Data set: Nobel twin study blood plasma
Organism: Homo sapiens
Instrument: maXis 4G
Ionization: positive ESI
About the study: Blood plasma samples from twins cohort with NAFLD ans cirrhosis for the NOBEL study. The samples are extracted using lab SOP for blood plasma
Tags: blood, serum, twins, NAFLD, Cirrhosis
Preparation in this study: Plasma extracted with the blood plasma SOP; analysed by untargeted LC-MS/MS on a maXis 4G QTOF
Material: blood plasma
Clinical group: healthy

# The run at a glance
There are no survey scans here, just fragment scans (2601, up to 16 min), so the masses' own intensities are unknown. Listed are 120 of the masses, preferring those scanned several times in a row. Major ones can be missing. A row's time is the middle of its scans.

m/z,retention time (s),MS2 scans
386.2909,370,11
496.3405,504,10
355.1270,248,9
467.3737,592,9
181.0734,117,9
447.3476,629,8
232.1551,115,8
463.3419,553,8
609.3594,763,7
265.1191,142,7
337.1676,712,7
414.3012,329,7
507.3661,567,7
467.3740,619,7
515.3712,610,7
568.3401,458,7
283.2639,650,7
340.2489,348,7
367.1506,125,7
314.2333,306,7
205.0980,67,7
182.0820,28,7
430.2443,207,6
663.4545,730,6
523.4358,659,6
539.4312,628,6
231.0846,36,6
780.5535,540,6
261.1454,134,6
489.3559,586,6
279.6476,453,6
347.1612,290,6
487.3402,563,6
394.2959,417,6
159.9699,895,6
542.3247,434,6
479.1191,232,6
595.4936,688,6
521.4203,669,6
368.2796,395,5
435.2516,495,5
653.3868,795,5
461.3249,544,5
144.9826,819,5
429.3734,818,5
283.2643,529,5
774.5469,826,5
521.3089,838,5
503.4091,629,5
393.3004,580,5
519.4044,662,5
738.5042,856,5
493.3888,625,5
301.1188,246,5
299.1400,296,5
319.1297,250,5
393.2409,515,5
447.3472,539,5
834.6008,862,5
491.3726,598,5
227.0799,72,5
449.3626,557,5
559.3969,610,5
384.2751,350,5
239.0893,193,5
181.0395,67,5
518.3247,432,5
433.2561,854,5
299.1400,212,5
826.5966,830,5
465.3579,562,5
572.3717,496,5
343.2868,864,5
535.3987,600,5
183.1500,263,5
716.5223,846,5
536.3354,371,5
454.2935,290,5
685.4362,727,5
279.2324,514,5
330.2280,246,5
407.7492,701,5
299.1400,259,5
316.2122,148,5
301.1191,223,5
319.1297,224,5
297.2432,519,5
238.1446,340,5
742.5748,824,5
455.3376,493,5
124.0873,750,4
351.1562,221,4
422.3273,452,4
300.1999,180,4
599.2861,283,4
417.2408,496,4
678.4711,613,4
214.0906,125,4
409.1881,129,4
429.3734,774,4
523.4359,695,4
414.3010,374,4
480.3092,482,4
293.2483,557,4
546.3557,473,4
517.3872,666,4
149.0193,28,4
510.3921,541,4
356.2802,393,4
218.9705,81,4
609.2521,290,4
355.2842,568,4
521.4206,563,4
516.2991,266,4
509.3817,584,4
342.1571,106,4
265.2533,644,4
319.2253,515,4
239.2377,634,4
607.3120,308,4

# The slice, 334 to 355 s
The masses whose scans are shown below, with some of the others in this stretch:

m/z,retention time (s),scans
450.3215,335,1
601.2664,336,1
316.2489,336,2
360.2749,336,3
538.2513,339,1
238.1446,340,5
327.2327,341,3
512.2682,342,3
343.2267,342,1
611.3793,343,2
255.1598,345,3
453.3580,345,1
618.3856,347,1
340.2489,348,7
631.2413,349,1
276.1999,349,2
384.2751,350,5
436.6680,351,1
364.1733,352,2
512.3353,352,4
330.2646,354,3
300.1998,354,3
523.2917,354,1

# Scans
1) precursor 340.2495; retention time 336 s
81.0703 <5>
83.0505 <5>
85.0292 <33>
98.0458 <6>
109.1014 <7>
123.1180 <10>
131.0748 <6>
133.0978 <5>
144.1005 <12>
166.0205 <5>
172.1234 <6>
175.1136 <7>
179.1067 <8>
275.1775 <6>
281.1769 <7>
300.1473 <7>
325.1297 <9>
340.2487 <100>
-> Best ion formula, uncertain: C19H34NO4+.

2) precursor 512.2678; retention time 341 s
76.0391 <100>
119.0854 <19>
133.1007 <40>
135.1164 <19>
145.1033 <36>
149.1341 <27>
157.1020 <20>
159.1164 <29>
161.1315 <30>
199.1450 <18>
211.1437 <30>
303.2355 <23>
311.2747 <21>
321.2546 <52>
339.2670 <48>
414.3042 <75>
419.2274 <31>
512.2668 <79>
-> Tentatively CC(CCC(=O)NCC(=O)O)C1CCC2C3CC=C4CC(OS(=O)(=O)O)CCC4(C)C3CCC12C or a related isomer (C26H41NO7S, [M+H]+). Likely class: Steroids and steroid derivatives.
Annotated peaks: 76.0391 = C2H6NO2+ | 119.0854 = C9H11+ | 135.1164 = C10H15+ | 149.1341 = C11H17+ | 157.1020 = C12H13+ | 303.2355 = C17H35O2S+ | 311.2747 = C23H35+ | 414.3042 = C26H40NO3+ loss of H2O4S | 419.2274 = C24H35O4S+ loss of C2H7NO3 | 512.2668 = precursor
Chance of each structure: CC(CCC(=O)NCC(=O)O)C1CCC2C3CC=C4CC(OS(=O)(=O)O)CCC4(C)C3CCC12C as [M+H]+, p=0.22 | CC(CCC(=O)NCC(=O)O)C1CCC2C3C(O)CC4CC(OS(=O)(=O)O)CCC4(C)C3CCC12C as [M+H-H2O]+, p=0.07 | something else, p=0.71

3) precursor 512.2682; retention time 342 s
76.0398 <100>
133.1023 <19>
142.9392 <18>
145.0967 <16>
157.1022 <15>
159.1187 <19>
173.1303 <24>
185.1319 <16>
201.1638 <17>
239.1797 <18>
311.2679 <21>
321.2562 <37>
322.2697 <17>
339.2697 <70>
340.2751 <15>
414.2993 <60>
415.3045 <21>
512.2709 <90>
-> Best ion formula, uncertain: C26H42NO7S+. Likely class: Steroids and steroid derivatives.
Annotated peaks: 76.0398 = C2H6NO2+ | 133.1023 = C10H13+ | 157.1022 = C12H13+ | 201.1638 = C15H21+ | 239.1797 = C18H23+ | 339.2697 = C24H35O+ | 512.2709 = precursor
Chance of each structure: CC(CCC(=O)NCC(=O)O)C1CCC2C3CC=C4CC(OS(=O)(=O)O)CCC4(C)C3CCC12C as [M+H]+, p=0.14 | CC(CCC(=O)NCC(=O)O)C1CCC2C3C(O)CC4CC(OS(=O)(=O)O)CCC4(C)C3CCC12C as [M+H-H2O]+, p=0.11 | something else, p=0.75

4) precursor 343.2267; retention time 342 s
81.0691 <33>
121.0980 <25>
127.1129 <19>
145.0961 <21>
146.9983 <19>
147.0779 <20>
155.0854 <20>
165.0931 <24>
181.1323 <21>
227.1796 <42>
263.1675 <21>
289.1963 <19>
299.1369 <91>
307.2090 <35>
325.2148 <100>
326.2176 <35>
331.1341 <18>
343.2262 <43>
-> Ion formula C22H31O3+; adduct and structure open. Much of the strong signal is not assigned to this ion.

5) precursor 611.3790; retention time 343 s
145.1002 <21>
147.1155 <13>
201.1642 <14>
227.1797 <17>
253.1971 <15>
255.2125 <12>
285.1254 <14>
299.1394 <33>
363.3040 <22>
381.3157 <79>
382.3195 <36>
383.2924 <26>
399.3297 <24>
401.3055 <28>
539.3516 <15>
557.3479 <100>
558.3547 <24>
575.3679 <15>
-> Ion formula C33H55O10+; adduct and structure open. Likely class: Steroids and steroid derivatives.
Annotated peaks: 201.1642 = C15H21+ | 227.1797 = C17H23+ | 253.1971 = C19H25+ | 255.2125 = C19H27+ | 381.3157 = C27H41O+ | 399.3297 = C27H43O2+ | 401.3055 = C26H41O3+ | 557.3479 = C33H49O7+ loss of 3 H2O | 558.3547 = C33H50O7+•

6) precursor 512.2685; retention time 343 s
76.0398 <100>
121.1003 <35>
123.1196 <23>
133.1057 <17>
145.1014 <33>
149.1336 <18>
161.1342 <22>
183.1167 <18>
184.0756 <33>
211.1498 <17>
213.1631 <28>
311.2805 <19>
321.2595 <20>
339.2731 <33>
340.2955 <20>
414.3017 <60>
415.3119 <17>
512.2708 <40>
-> Small ions: 161.1342 C12H17+, 149.1336 C11H17+, 145.1014 C11H13+, 76.0398 C2H6NO2+.

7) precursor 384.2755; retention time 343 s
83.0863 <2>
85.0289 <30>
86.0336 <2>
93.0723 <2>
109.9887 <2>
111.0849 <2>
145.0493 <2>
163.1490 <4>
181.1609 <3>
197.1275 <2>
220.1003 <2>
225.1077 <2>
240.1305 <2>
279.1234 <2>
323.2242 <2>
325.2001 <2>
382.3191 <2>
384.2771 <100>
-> Ion formula C21H38NO5+; adduct and structure open. Likely class: Fatty Acyls.
Annotated peaks: 83.0863 = C6H11+ | 85.0289 = C4H5O2+ | 109.9887 = C4NO3+ | 145.0493 = C6H9O4+ | 163.1490 = C12H19+ | 323.2242 = C19H31O4+ loss of C2H7NO | 384.2771 = precursor

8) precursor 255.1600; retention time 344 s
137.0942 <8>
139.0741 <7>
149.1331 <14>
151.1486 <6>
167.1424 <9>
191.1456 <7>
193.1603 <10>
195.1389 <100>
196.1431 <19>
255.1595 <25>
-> Likely formula C14H22O4 ([M+H]+, ion C14H23O4+). This scan alone may not settle the call.
Annotated peaks: 149.1331 = C11H17+ | 151.1486 = C11H19+ | 193.1603 = C13H21O+ loss of CH2O3 | 195.1389 = C12H19O2+ loss of C2H4O2 | 255.1595 = precursor

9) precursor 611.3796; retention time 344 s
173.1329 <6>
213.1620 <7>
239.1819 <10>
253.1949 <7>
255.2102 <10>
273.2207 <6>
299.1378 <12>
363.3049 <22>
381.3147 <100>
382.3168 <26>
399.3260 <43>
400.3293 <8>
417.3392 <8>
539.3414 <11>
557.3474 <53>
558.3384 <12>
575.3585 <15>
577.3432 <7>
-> Best ion formula, uncertain: C33H55O10+. Likely class: Steroids and steroid derivatives.
Annotated peaks: 173.1329 = C13H17+ | 239.1819 = C18H23+ | 253.1949 = C19H25+ | 255.2102 = C19H27+ | 273.2207 = C19H29O+ | 381.3147 = C27H41O+ | 399.3260 = C27H43O2+ | 417.3392 = C27H45O3+ | 539.3414 = C33H47O6+ | 557.3474 = C33H49O7+ loss of 3 H2O | 575.3585 = C33H51O8+ loss of 2 H2O | 577.3432 = C32H49O9+

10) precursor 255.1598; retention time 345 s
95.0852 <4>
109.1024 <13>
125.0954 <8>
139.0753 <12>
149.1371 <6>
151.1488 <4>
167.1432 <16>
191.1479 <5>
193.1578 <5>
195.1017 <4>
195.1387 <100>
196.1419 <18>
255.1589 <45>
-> Likely formula C14H22O4 ([M+H]+, ion C14H23O4+).
Annotated peaks: 95.0852 = C7H11+ | 109.1024 = C8H13+ | 139.0753 = C8H11O2+ | 151.1488 = C11H19+ | 167.1432 = C11H19O+ loss of C3H4O3 | 195.1017 = C11H15O3+ loss of C3H8O | 195.1387 = C12H19O2+ loss of C2H4O2 | 255.1589 = precursor

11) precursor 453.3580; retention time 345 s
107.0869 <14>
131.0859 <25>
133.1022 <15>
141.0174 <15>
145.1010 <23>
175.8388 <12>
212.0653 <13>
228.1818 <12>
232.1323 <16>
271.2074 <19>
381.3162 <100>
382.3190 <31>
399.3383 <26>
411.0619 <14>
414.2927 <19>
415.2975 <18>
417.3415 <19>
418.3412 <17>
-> Best ion formula, uncertain: C27H49O5+.

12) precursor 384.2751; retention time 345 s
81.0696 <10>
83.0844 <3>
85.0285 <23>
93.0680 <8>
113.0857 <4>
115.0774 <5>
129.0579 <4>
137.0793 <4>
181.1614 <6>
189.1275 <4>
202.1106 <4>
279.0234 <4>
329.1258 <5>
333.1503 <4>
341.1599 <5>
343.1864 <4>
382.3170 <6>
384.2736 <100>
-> Best ion formula, uncertain: C21H38NO5+.

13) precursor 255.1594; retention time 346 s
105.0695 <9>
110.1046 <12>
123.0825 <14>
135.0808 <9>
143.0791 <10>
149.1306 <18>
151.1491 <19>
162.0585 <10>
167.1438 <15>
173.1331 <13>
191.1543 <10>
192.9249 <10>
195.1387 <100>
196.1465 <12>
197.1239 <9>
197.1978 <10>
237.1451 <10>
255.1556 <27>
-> Ion formula C14H23O4+; adduct and structure open.
Annotated peaks: 105.0695 = C8H9+ | 135.0808 = C9H11O+ | 151.1491 = C11H19+ | 167.1438 = C11H19O+ loss of C3H4O3 | 173.1331 = C13H17+ | 195.1387 = C12H19O2+ loss of C2H4O2

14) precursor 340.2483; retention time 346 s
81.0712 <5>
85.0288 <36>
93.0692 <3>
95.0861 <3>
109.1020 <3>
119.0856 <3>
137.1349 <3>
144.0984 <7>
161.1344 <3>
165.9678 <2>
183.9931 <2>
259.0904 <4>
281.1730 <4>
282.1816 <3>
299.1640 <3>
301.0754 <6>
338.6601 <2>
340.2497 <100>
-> Ion formula C19H34NO4+; adduct and structure open. Likely class: Fatty Acyls.
Annotated peaks: 81.0712 = C6H9+ | 85.0288 = C4H5O2+ | 95.0861 = C7H11+ | 109.1020 = C8H13+ | 119.0856 = C9H11+ | 340.2497 = precursor

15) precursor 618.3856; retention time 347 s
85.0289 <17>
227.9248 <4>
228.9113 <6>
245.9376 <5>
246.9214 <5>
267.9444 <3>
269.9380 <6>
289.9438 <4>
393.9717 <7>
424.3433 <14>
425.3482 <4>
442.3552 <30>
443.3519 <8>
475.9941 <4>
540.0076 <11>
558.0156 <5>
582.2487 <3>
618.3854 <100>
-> Best ion formula, uncertain: C31H56NO11+.

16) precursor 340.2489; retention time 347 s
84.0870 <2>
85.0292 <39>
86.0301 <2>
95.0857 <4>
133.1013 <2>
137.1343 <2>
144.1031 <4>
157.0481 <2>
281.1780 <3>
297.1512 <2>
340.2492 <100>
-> acylcarnitine; CAR 12:2; C19H33NO4; [M+H]+.
Annotated peaks: 85.0292 = C4H5O2+ | 95.0857 = C7H11+ | 133.1013 = C10H13+ | 144.1031 = C7H14NO2+ | 340.2492 = precursor

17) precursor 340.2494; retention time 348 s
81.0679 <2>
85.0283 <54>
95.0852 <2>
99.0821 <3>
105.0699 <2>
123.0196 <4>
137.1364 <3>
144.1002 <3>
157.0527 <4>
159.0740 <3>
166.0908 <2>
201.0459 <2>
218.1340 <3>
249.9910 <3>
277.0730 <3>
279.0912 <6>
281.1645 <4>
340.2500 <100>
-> Ion formula C19H34NO4+; adduct and structure open.
Annotated peaks: 85.0283 = C4H5O2+ | 95.0852 = C7H11+ | 105.0699 = C8H9+ | 340.2500 = precursor

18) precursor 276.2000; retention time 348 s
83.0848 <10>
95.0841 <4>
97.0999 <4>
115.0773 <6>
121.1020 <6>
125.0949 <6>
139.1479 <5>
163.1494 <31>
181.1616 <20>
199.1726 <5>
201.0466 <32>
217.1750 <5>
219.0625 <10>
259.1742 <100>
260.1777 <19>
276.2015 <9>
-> Precursor loses NH3 to 259.1742.

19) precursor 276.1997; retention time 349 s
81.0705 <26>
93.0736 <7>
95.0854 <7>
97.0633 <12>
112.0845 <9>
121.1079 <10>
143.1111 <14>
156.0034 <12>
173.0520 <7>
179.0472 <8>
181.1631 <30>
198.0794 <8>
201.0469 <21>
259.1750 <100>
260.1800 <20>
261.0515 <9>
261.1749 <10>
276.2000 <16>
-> Tentative formulas, best first: C14H30NO2S+ 0.22. Precursor loses NH3 to 259.1750.

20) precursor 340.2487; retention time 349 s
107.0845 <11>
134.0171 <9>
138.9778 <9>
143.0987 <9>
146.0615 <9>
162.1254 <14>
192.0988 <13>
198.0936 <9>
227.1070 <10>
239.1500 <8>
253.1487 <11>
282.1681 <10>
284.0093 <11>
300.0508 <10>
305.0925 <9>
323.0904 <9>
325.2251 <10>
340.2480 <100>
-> Best ion formula, uncertain: C19H34NO4+.

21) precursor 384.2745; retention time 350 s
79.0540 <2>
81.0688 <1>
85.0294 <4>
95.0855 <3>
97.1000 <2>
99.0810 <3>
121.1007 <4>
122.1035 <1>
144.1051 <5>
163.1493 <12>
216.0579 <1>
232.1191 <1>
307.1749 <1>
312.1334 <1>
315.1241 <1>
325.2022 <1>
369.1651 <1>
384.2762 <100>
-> Best ion formula, uncertain: C21H38NO5+.
Annotated peaks: 79.0540 = C6H7+ | 85.0294 = C4H5O2+ | 95.0855 = C7H11+ | 99.0810 = C6H11O+ | 121.1007 = C9H13+ | 163.1493 = C12H19+ | 232.1191 = C10H18NO5+ | 325.2022 = C18H29O5+ loss of C3H9N | 384.2762 = precursor

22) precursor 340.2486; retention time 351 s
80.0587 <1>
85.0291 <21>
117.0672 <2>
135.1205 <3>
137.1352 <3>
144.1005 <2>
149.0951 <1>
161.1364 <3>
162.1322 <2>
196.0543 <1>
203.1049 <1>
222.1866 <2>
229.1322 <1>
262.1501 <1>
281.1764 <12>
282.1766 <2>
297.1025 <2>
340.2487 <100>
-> Ion formula C19H34NO4+; adduct and structure open.
Annotated peaks: 85.0291 = C4H5O2+ | 222.1866 = C14H24NO+ | 281.1764 = C16H25O4+ loss of C3H9N | 340.2487 = precursor

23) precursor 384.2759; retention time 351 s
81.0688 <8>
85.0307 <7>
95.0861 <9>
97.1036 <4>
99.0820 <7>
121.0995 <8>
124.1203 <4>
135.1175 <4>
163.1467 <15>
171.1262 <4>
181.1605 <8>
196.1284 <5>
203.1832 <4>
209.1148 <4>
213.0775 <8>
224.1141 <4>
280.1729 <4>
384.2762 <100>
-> Best ion formula, uncertain: C21H38NO5+.

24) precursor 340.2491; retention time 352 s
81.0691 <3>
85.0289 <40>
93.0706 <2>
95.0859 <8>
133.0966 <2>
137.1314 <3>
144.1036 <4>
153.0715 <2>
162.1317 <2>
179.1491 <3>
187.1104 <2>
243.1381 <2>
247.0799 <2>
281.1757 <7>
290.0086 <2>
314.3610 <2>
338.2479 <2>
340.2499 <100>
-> Fragments are those of a acylcarnitine. Mass fits CAR 12:2, C19H33NO4, as [M+H]+.
Annotated peaks: 85.0289 = C4H5O2+ | 93.0706 = C7H9+ | 95.0859 = C7H11+ | 153.0715 = C12H9+ | 281.1757 = C16H25O4+ loss of C3H9N | 340.2499 = precursor

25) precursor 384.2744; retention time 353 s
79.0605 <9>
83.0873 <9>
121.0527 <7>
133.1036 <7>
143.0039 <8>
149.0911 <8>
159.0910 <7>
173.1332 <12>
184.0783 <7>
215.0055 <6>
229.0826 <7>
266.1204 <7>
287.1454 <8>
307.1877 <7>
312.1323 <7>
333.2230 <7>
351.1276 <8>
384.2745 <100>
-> Best ion formula, uncertain: C21H38NO5+.

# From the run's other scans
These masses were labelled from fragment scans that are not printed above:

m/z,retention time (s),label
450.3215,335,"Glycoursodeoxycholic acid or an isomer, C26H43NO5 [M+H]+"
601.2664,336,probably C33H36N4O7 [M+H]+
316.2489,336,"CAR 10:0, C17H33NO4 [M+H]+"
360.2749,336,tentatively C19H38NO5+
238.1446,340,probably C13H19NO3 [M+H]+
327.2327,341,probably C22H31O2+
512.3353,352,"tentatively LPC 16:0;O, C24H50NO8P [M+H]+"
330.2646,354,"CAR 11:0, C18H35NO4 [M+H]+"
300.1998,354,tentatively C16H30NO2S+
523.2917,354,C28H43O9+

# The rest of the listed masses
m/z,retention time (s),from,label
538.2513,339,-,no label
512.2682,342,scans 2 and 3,"tentatively CC(CCC(=O)NCC(=O)O)C1CCC2C3CC=C4CC(OS(=O)(=O)O)CCC4(C)C3CCC12C or an isomer, C26H41NO7S [M+H]+"
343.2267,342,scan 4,probably C22H31O3+ (the spectrum may be mixed)
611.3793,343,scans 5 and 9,C33H55O10+
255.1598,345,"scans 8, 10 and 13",probably C14H22O4 [M+H]+
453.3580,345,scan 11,tentatively C27H49O5+
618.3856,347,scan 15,tentatively C31H56NO11+
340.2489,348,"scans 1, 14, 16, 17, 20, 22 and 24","CAR 12:2, C19H33NO4 [M+H]+"
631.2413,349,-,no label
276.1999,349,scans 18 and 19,no label
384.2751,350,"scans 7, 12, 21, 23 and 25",C21H38NO5+
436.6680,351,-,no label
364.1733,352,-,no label